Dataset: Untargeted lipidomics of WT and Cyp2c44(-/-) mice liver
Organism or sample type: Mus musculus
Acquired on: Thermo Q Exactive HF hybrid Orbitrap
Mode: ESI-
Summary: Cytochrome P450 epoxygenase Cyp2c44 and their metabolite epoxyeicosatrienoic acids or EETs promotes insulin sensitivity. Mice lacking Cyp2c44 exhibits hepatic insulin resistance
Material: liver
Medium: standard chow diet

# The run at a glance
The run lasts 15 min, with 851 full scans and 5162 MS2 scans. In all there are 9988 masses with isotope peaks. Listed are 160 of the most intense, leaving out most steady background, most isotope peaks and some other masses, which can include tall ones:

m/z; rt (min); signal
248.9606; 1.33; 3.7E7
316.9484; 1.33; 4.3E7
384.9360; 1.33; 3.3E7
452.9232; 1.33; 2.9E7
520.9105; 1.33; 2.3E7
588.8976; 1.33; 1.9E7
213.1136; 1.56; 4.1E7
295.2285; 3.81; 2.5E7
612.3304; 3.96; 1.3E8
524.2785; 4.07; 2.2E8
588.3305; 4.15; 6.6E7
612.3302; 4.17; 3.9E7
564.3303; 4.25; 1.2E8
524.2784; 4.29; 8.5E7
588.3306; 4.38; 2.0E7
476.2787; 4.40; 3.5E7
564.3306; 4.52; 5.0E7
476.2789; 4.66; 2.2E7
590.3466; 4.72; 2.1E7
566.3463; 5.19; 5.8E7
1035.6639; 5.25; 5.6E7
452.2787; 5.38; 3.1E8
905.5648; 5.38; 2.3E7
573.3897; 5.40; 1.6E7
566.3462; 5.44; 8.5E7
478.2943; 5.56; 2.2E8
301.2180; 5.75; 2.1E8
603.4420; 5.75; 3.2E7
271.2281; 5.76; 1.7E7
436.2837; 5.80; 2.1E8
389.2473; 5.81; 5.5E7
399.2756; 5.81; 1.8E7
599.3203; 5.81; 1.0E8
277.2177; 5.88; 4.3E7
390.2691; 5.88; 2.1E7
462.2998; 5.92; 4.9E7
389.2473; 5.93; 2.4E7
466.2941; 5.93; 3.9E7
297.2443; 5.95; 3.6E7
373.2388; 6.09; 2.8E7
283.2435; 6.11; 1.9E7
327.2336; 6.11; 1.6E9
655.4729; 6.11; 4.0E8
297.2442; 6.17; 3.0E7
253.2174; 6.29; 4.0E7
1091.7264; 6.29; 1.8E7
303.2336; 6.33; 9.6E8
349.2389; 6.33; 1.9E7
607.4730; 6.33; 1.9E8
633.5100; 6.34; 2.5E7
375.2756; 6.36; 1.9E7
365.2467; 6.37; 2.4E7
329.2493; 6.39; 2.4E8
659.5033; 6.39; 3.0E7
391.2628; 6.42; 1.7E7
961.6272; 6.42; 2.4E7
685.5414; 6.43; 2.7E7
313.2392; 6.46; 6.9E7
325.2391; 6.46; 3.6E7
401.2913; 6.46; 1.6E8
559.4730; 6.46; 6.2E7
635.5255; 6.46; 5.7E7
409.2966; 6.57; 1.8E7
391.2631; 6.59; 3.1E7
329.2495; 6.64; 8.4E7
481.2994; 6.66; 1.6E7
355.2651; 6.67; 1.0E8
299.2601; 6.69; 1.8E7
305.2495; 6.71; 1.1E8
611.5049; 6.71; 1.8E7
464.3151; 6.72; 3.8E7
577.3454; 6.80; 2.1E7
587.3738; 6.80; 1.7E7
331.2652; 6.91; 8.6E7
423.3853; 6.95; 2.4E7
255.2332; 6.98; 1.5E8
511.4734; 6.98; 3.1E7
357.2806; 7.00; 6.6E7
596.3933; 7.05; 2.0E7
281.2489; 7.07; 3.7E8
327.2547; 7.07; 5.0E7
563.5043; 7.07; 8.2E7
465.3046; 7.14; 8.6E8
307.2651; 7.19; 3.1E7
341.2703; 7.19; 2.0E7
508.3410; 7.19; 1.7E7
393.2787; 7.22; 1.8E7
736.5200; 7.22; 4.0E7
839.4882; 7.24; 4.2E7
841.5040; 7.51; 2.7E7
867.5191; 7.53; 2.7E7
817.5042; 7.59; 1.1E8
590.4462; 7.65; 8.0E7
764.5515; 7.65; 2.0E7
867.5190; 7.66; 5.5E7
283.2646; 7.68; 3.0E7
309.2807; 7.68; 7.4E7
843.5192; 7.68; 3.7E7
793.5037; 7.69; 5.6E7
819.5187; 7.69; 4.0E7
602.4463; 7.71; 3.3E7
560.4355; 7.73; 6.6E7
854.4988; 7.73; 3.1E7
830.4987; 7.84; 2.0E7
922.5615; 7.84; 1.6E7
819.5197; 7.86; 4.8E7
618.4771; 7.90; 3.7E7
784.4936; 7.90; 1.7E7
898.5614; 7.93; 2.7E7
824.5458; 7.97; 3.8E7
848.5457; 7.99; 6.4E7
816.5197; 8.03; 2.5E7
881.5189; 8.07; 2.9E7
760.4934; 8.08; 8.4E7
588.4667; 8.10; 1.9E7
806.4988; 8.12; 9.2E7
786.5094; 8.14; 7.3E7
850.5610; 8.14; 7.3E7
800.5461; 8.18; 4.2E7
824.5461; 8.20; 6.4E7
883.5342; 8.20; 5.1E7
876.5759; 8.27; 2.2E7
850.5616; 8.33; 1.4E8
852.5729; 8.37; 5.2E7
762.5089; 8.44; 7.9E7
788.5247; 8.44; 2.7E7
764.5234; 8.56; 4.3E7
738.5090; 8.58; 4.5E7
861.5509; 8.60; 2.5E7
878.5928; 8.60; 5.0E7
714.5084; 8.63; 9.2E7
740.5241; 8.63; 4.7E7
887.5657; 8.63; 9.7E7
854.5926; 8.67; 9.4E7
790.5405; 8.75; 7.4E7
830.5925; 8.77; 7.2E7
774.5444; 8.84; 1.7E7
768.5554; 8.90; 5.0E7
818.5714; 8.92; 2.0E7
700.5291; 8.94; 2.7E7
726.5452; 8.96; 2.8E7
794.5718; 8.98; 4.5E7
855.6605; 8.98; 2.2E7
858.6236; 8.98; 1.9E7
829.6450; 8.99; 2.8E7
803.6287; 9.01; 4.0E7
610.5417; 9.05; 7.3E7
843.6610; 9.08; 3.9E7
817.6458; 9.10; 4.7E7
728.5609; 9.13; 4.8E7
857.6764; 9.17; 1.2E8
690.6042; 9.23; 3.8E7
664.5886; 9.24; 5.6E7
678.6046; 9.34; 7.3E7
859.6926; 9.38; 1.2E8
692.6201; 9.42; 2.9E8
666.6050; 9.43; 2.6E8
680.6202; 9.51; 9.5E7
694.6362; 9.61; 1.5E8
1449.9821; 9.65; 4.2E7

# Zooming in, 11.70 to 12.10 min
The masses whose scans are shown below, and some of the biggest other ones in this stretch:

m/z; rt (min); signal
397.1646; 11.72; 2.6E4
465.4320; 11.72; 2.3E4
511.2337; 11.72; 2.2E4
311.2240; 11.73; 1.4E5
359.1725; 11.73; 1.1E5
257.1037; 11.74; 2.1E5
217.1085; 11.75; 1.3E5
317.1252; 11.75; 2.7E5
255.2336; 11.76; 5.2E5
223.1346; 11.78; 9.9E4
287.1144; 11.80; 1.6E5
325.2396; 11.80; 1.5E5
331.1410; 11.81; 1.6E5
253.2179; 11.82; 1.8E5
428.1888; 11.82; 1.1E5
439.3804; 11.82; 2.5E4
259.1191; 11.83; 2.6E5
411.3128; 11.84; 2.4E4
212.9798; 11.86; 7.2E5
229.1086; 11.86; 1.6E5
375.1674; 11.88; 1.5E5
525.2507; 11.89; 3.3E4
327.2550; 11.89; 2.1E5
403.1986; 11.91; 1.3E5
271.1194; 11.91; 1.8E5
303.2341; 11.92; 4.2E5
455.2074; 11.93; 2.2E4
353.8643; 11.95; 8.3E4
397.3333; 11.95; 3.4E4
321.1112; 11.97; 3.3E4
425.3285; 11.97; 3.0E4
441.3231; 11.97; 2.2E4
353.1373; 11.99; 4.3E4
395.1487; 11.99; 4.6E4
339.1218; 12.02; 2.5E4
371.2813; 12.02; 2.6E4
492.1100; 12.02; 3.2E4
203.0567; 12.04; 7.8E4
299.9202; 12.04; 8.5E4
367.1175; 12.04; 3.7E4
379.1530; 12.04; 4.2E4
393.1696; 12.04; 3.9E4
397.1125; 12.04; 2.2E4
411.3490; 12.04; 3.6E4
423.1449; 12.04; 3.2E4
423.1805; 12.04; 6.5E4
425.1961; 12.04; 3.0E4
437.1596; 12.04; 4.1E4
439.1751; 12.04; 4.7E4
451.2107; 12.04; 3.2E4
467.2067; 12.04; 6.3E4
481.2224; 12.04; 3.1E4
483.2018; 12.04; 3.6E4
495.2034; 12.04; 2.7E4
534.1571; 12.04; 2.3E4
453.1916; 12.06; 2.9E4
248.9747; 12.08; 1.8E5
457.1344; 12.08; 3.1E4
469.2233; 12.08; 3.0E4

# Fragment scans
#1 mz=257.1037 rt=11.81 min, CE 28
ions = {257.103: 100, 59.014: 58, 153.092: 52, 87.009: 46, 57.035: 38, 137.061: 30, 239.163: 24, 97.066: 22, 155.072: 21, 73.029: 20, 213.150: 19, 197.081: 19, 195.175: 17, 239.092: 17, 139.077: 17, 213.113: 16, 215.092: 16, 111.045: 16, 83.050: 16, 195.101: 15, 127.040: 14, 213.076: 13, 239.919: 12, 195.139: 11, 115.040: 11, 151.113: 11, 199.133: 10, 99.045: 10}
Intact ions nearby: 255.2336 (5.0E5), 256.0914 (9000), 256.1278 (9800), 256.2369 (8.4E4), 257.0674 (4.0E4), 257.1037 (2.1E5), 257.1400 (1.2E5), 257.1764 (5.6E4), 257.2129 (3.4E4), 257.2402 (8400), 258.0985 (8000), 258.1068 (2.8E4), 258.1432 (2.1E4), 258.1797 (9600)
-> The ion is C12H17O6-.
Assigned peaks:
  m/z 57.035 C3H5O-
  m/z 59.014 C2H3O2- (loss of C10H14O4)
  m/z 73.029 C3H5O2- (loss of C9H12O4)
  m/z 83.050 C5H7O- (loss of C7H10O5)
  m/z 87.009 C3H3O3- (loss of C9H14O3)
  m/z 97.066 C6H9O- (loss of C6H8O5)
  m/z 99.045 C5H7O2- (loss of C7H10O4)
  m/z 111.045 C6H7O2- (loss of C6H10O4)
  m/z 115.040 C5H7O3- (loss of C7H10O3)
  m/z 127.040 C6H7O3- (loss of C6H10O3)
  m/z 137.061 C8H9O2- (loss of C4H8O4)
  m/z 139.077 C8H11O2- (loss of C4H6O4)
  m/z 151.113 C10H15O- (loss of C2H2O5)
  m/z 153.092 C9H13O2- (loss of C3H4O4)
  m/z 155.072 C8H11O3- (loss of C4H6O3)
  m/z 213.076 C10H13O5- (loss of C2H4O)
  m/z 213.113 C11H17O4- (loss of CO2)
  m/z 215.092 C10H15O5- (loss of C2H2O)
  m/z 239.092 C12H15O5- (loss of H2O)
  m/z 257.103 precursor

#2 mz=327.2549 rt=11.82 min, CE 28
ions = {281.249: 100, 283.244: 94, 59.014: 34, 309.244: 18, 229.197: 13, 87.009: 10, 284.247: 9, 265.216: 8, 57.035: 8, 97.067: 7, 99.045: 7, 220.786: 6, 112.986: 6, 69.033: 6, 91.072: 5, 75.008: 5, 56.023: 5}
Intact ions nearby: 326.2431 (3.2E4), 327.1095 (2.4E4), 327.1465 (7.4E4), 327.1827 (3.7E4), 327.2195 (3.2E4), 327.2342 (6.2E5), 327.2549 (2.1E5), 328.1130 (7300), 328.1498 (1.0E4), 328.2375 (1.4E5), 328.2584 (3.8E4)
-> The ion is C19H35O4-.
Assigned peaks:
  m/z 57.035 C3H5O-
  m/z 59.014 C2H3O2-
  m/z 75.008 C2H3O3-
  m/z 87.009 C3H3O3-
  m/z 97.067 C6H9O-
  m/z 99.045 C5H7O2-
  m/z 229.197 C17H25-
  m/z 281.249 C18H33O2- (loss of CH2O2)
  m/z 309.244 C19H33O3- (loss of H2O)

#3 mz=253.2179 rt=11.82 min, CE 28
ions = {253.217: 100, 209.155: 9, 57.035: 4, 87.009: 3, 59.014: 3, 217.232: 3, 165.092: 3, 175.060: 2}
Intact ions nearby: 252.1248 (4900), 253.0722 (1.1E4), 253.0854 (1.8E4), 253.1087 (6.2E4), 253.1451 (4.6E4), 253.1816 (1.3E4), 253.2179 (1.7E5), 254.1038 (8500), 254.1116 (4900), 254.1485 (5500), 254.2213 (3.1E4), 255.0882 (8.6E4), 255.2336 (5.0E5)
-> Ion C16H29O2-, likely [M-H]- of C16H30O2; structure open.
Assigned peaks:
  m/z 57.035 C3H5O- (loss of C13H24O)
  m/z 59.014 C2H3O2- (loss of C14H26)
  m/z 209.155 C13H21O2- (loss of C3H8)
  m/z 253.217 precursor

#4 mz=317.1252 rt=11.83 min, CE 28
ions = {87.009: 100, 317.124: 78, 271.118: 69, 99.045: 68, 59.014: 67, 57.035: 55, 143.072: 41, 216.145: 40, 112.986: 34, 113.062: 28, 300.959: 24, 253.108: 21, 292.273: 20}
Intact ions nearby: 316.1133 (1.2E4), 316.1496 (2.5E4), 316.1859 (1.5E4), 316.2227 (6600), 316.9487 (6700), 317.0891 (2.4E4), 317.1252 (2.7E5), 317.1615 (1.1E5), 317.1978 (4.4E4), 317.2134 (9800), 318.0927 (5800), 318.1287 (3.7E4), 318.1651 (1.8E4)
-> The ion is C14H21O8-.
Assigned peaks:
  m/z 57.035 C3H5O-
  m/z 59.014 C2H3O2-
  m/z 87.009 C3H3O3-
  m/z 99.045 C5H7O2-
  m/z 113.062 C6H9O2-
  m/z 143.072 C7H11O3- (loss of C7H10O5)
  m/z 253.108 C13H17O5- (loss of CH2O2 + H2O)
  m/z 271.118 C13H19O6- (loss of CH2O2)
  m/z 317.124 precursor

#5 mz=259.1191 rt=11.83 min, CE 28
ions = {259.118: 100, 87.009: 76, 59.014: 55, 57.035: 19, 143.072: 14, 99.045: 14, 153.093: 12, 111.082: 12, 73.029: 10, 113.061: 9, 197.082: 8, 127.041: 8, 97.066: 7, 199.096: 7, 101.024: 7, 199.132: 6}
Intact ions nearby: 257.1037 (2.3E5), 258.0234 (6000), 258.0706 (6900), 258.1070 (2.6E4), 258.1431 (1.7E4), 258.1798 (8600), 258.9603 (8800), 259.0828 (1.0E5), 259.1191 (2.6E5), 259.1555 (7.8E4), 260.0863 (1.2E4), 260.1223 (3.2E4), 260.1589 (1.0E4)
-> The ion is C12H19O6-.
Assigned peaks:
  m/z 57.035 C3H5O-
  m/z 59.014 C2H3O2-
  m/z 73.029 C3H5O2- (loss of C9H14O4)
  m/z 87.009 C3H3O3- (loss of C9H16O3)
  m/z 97.066 C6H9O- (loss of C6H10O5)
  m/z 99.045 C5H7O2- (loss of C7H12O4)
  m/z 101.024 C4H5O3- (loss of C8H14O3)
  m/z 111.082 C7H11O- (loss of C5H8O5)
  m/z 113.061 C6H9O2- (loss of C6H10O4)
  m/z 127.041 C6H7O3- (loss of C6H12O3)
  m/z 143.072 C7H11O3- (loss of C5H8O3)
  m/z 153.093 C9H13O2- (loss of C3H6O4)
  m/z 197.082 C10H13O4- (loss of C2H6O2)
  m/z 259.118 precursor

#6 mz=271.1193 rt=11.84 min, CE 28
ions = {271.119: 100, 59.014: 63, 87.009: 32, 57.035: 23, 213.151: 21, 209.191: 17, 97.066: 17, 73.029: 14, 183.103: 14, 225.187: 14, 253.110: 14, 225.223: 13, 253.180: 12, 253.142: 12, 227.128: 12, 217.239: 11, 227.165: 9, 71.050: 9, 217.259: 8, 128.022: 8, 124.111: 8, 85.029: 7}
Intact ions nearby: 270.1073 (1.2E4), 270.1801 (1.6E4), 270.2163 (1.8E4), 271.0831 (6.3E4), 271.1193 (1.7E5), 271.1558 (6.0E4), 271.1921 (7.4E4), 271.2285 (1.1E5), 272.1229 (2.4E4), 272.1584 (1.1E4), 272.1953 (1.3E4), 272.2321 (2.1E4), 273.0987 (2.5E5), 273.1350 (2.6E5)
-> The ion is C13H19O6-.
Assigned peaks:
  m/z 57.035 C3H5O-
  m/z 59.014 C2H3O2-
  m/z 71.050 C4H7O-
  m/z 73.029 C3H5O2- (loss of C10H14O4)
  m/z 85.029 C4H5O2- (loss of C9H14O4)
  m/z 87.009 C3H3O3- (loss of C10H16O3)
  m/z 97.066 C6H9O- (loss of C7H10O5)
  m/z 183.103 C10H15O3- (loss of C3H4O3)
  m/z 271.119 precursor

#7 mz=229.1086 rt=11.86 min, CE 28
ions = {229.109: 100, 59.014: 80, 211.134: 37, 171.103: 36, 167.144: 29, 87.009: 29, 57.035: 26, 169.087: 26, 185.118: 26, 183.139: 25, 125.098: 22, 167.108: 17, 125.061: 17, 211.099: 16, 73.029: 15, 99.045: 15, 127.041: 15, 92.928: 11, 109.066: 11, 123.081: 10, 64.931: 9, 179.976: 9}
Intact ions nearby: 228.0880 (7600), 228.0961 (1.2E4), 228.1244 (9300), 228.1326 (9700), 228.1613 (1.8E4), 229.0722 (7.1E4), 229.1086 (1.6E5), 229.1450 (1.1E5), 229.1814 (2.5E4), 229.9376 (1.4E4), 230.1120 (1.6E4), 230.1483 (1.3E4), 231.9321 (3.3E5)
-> The ion is C11H17O5-.
Assigned peaks:
  m/z 57.035 C3H5O- (loss of C8H12O4)
  m/z 59.014 C2H3O2- (loss of C9H14O3)
  m/z 73.029 C3H5O2- (loss of C8H12O3)
  m/z 87.009 C3H3O3- (loss of C8H14O2)
  m/z 99.045 C5H7O2- (loss of C6H10O3)
  m/z 109.066 C7H9O- (loss of C4H8O4)
  m/z 123.081 C8H11O- (loss of C3H6O4)
  m/z 125.061 C7H9O2- (loss of C4H8O3)
  m/z 125.098 C8H13O- (loss of C3H4O4)
  m/z 127.041 C6H7O3- (loss of C5H10O2)
  m/z 167.108 C10H15O2- (loss of CH2O3)
  m/z 169.087 C9H13O3- (loss of C2H4O2)
  m/z 171.103 C9H15O3- (loss of C2H2O2)
  m/z 185.118 C10H17O3- (loss of CO2)
  m/z 229.109 precursor

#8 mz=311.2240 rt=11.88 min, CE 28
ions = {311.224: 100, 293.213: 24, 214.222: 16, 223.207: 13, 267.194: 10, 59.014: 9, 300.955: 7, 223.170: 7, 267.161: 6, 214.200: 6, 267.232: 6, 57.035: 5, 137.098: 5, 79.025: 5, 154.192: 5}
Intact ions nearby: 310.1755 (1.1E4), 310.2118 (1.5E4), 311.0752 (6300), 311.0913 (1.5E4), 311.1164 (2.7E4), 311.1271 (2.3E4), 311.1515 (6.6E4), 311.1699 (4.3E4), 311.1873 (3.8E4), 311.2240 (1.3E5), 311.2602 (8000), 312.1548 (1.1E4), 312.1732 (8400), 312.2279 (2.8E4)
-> Ion C18H31O4-, likely [M-H]- of C18H32O4; structure open. A better scan would help confirm this. The spectrum may be mixed.
Assigned peaks:
  m/z 57.035 C3H5O-
  m/z 59.014 C2H3O2-
  m/z 137.098 C9H13O- (loss of C9H18O3)
  m/z 223.170 C14H23O2- (loss of C4H8O2)
  m/z 223.207 C15H27O- (loss of C3H4O3)
  m/z 267.161 C15H23O4- (loss of C3H8)
  m/z 293.213 C18H29O3- (loss of H2O)
  m/z 311.224 precursor

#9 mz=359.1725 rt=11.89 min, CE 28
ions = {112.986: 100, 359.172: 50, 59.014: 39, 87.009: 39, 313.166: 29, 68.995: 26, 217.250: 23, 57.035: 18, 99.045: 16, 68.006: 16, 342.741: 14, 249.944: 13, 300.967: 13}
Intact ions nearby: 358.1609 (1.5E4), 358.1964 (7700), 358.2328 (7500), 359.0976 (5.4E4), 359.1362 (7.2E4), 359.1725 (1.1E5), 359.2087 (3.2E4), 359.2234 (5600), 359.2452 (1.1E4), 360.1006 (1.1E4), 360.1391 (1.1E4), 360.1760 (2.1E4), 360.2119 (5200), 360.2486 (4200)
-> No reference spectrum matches. No formula scored well. By mass alone: 99.045 C5H7O2-, 87.009 C3H3O3-, 59.014 C2H3O2-, 57.035 C3H5O-. The spectrum may be mixed.

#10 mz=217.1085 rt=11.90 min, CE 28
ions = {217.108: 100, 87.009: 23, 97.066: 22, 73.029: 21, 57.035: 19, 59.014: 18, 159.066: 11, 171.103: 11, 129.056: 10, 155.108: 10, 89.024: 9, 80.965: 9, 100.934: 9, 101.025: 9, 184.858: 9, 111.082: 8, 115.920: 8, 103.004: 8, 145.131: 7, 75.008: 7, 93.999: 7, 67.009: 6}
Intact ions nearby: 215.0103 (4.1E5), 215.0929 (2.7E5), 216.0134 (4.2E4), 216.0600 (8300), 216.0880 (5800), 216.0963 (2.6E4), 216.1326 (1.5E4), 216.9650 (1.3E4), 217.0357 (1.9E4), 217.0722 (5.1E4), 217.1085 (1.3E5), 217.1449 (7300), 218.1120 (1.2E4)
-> The ion is C10H17O5-.
Assigned peaks:
  m/z 57.035 C3H5O- (loss of C7H12O4)
  m/z 59.014 C2H3O2- (loss of C8H14O3)
  m/z 73.029 C3H5O2- (loss of C7H12O3)
  m/z 75.008 C2H3O3- (loss of C8H14O2)
  m/z 87.009 C3H3O3- (loss of C7H14O2)
  m/z 89.024 C3H5O3- (loss of C7H12O2)
  m/z 97.066 C6H9O- (loss of C4H8O4)
  m/z 101.025 C4H5O3- (loss of C6H12O2)
  m/z 103.004 C3H3O4- (loss of C7H14O)
  m/z 111.082 C7H11O- (loss of C3H6O4)
  m/z 129.056 C6H9O3- (loss of C4H8O2)
  m/z 155.108 C9H15O2- (loss of CH2O3)
  m/z 159.066 C7H11O4- (loss of C3H6O)
  m/z 171.103 C9H15O3- (loss of CH2O2)
  m/z 217.108 precursor

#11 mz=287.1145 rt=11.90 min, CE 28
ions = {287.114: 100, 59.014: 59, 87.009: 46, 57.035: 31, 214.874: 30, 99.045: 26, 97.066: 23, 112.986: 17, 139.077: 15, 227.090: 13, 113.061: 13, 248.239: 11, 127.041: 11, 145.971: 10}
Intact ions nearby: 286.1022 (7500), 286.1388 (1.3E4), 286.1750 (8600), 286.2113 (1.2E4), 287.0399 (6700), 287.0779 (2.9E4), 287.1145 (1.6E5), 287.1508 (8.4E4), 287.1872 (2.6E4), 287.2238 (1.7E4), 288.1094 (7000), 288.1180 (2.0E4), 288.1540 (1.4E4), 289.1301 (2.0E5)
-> Best ion formula, uncertain: C13H19O7-. The spectrum may be mixed.
Assigned peaks:
  m/z 57.035 C3H5O-
  m/z 59.014 C2H3O2-
  m/z 87.009 C3H3O3-
  m/z 97.066 C6H9O- (loss of C7H10O6)
  m/z 99.045 C5H7O2- (loss of C8H12O5)
  m/z 113.061 C6H9O2- (loss of C7H10O5)
  m/z 127.041 C6H7O3- (loss of C7H12O4)
  m/z 139.077 C8H11O2- (loss of C5H8O5)
  m/z 287.114 precursor

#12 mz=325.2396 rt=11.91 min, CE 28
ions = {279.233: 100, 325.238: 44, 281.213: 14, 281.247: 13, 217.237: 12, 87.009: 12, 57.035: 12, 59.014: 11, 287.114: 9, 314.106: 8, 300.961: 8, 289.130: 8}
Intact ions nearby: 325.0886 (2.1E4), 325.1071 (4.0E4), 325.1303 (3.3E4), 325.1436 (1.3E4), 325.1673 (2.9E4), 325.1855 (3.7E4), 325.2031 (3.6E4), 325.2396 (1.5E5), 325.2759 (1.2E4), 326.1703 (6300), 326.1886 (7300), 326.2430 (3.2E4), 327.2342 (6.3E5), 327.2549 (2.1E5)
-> The ion is C19H33O4-.
Assigned peaks:
  m/z 57.035 C3H5O-
  m/z 59.014 C2H3O2-
  m/z 87.009 C3H3O3-
  m/z 279.233 C18H31O2- (loss of CH2O2)
  m/z 281.213 C17H29O3- (loss of C2H4O)
  m/z 325.238 precursor

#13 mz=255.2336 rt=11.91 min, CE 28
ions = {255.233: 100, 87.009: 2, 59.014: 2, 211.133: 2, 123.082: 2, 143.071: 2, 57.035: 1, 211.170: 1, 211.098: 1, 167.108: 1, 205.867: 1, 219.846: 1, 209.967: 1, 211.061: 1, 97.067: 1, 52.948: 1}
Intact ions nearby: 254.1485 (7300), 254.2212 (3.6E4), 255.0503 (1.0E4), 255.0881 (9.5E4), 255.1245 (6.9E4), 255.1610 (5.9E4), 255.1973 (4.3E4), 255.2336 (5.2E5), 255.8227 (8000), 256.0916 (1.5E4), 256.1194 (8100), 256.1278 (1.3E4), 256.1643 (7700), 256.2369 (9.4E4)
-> Ion C16H31O2-, likely [M-H]- of C16H32O2; structure open.

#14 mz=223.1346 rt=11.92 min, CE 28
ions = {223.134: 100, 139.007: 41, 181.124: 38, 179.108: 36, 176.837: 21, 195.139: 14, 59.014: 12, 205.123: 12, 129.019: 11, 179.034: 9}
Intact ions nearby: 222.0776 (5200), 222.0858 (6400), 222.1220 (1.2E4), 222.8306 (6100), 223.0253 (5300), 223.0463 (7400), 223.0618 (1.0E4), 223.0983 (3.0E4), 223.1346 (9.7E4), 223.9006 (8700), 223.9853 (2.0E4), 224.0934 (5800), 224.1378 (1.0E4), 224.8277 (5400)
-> The ion is C13H19O3-.
Assigned peaks:
  m/z 59.014 C2H3O2- (loss of C11H16O)
  m/z 179.108 C11H15O2- (loss of C2H4O)
  m/z 181.124 C11H17O2- (loss of C2H2O)
  m/z 195.139 C12H19O2- (loss of CO)
  m/z 205.123 C13H17O2- (loss of H2O)
  m/z 223.134 precursor

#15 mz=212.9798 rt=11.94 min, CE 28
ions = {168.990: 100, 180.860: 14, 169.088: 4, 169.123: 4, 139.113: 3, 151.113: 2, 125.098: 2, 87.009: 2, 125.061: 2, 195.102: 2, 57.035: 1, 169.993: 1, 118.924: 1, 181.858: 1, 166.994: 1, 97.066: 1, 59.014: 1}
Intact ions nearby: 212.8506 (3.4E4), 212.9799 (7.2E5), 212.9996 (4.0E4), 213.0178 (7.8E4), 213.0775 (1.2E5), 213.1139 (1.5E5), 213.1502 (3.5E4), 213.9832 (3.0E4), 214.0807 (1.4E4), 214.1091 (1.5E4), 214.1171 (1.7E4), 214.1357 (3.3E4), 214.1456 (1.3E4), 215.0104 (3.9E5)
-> [M-H]- of C4HF7O2; best candidate, uncertain: PFBA, O=C(O)C(F)(F)C(F)(F)C(F)(F)F. Class: Alkyl halides.
Ranked candidates for C4HF7O2 [M-H]-:
  PFBA, O=C(O)C(F)(F)C(F)(F)C(F)(F)F: 0.58
  other: 0.42
Assigned peaks:
  m/z 168.990 C3F7- (loss of CO2)

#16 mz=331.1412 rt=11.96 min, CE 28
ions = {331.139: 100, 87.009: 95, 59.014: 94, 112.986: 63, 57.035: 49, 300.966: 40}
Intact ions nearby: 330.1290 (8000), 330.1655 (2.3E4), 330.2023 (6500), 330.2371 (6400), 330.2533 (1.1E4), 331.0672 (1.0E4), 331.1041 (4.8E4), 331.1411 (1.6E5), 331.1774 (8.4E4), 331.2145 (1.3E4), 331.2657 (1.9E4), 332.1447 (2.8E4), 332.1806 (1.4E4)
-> Best ion formula, uncertain: C15H23O8-. A better scan would help confirm this. The spectrum may be mixed.
Assigned peaks:
  m/z 57.035 C3H5O-
  m/z 59.014 C2H3O2-
  m/z 87.009 C3H3O3-
  m/z 331.139 precursor

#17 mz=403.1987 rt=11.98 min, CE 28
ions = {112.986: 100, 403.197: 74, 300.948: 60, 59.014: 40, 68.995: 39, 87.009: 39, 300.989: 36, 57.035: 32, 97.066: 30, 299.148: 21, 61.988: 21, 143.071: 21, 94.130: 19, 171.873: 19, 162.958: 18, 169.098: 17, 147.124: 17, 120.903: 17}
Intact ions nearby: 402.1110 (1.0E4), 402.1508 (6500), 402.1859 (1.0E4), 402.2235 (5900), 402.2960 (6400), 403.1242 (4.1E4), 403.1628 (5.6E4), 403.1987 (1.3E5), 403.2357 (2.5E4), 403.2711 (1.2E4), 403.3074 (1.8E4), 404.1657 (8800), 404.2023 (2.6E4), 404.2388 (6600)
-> Best ion formula, uncertain: C19H31O9-. The call may need more than this one scan. Some main peaks are unassigned, so the spectrum may be mixed. The spectrum may be mixed.

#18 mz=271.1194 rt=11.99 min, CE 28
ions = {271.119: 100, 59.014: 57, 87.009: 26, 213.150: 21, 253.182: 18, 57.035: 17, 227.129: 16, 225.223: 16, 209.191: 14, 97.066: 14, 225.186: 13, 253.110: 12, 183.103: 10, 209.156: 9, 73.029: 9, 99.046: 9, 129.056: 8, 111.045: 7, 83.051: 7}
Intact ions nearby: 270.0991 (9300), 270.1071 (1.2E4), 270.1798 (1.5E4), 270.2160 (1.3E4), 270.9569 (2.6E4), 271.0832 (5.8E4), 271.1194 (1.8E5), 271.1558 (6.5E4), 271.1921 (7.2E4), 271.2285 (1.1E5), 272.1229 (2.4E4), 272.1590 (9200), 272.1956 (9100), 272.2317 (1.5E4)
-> The ion is C13H19O6-.
Assigned peaks:
  m/z 57.035 C3H5O-
  m/z 59.014 C2H3O2-
  m/z 73.029 C3H5O2- (loss of C10H14O4)
  m/z 83.051 C5H7O- (loss of C8H12O5)
  m/z 87.009 C3H3O3- (loss of C10H16O3)
  m/z 97.066 C6H9O- (loss of C7H10O5)
  m/z 99.046 C5H7O2- (loss of C8H12O4)
  m/z 111.045 C6H7O2- (loss of C7H12O4)
  m/z 129.056 C6H9O3- (loss of C7H10O3)
  m/z 183.103 C10H15O3- (loss of C3H4O3)
  m/z 227.129 C12H19O4- (loss of CO2)
  m/z 253.110 C13H17O5- (loss of H2O)
  m/z 271.119 precursor

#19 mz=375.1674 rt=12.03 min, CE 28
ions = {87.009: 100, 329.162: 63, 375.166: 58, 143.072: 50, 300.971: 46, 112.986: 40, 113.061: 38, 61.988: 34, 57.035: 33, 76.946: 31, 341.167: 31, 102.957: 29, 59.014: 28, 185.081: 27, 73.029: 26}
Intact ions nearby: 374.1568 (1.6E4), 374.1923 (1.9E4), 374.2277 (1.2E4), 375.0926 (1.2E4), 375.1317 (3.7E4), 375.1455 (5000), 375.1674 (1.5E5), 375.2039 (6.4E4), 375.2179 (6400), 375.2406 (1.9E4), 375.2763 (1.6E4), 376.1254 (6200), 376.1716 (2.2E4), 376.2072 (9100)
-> Best ion formula, uncertain: C17H27O9-. Another ion of the same compound would help confirm this. The spectrum may be mixed.
Assigned peaks:
  m/z 57.035 C3H5O-
  m/z 59.014 C2H3O2-
  m/z 73.029 C3H5O2-
  m/z 87.009 C3H3O3-
  m/z 113.061 C6H9O2-
  m/z 143.072 C7H11O3-
  m/z 329.162 C16H25O7- (loss of CH2O2)
  m/z 375.166 precursor

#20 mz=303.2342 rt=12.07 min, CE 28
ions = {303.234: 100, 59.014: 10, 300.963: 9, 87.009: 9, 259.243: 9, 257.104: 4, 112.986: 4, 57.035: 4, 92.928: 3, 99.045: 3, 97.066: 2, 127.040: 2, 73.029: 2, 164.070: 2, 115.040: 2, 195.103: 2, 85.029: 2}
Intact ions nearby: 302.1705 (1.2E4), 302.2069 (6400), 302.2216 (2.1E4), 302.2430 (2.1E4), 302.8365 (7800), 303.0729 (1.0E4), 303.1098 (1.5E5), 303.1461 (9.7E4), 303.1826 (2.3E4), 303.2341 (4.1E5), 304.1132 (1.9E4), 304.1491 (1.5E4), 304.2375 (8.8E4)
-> The ion is C20H31O2-. A better scan would help confirm this.

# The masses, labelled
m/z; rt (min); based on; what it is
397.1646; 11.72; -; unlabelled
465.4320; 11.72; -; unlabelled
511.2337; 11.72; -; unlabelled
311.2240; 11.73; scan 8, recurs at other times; probably C18H32O4 [M-H]- (the spectrum may be mixed) (perhaps background, or a peak's tail)
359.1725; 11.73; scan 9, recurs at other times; unlabelled (perhaps background, or a peak's tail)
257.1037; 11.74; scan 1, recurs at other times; C12H17O6- (perhaps background, or a peak's tail)
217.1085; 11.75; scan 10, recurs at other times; C10H17O5- (perhaps background, or a peak's tail)
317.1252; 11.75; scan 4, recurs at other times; C14H21O8- (perhaps background, or a peak's tail)
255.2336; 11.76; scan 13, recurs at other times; probably C16H32O2 [M-H]- (perhaps background, or a peak's tail)
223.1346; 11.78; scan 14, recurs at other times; C13H19O3- (perhaps background, or a peak's tail)
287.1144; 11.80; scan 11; tentatively C13H19O7- (the spectrum may be mixed)
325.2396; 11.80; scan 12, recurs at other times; C19H33O4- (perhaps background, or a peak's tail)
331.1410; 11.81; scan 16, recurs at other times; tentatively C15H23O8- (the spectrum may be mixed) (perhaps background, or a peak's tail)
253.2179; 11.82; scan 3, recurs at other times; probably C16H30O2 [M-H]- (perhaps background, or a peak's tail)
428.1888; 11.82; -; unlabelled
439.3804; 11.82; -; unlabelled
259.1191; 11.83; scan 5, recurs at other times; C12H19O6- (perhaps background, or a peak's tail)
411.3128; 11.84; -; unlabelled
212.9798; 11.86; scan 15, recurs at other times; tentatively PFBA, C4HF7O2 [M-H]-, usually a lab contaminant (perhaps background, or a peak's tail)
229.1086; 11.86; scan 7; C11H17O5-
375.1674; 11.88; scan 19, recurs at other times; tentatively C17H27O9- (the spectrum may be mixed) (perhaps background, or a peak's tail)
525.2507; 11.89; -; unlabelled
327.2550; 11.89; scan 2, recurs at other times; C19H35O4- (perhaps background, or a peak's tail)
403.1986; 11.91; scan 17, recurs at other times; tentatively C19H31O9- (the spectrum may be mixed) (perhaps background, or a peak's tail)
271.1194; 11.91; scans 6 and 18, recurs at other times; C13H19O6- (perhaps background, or a peak's tail)
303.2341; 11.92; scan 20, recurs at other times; probably C20H31O2- (perhaps background, or a peak's tail)
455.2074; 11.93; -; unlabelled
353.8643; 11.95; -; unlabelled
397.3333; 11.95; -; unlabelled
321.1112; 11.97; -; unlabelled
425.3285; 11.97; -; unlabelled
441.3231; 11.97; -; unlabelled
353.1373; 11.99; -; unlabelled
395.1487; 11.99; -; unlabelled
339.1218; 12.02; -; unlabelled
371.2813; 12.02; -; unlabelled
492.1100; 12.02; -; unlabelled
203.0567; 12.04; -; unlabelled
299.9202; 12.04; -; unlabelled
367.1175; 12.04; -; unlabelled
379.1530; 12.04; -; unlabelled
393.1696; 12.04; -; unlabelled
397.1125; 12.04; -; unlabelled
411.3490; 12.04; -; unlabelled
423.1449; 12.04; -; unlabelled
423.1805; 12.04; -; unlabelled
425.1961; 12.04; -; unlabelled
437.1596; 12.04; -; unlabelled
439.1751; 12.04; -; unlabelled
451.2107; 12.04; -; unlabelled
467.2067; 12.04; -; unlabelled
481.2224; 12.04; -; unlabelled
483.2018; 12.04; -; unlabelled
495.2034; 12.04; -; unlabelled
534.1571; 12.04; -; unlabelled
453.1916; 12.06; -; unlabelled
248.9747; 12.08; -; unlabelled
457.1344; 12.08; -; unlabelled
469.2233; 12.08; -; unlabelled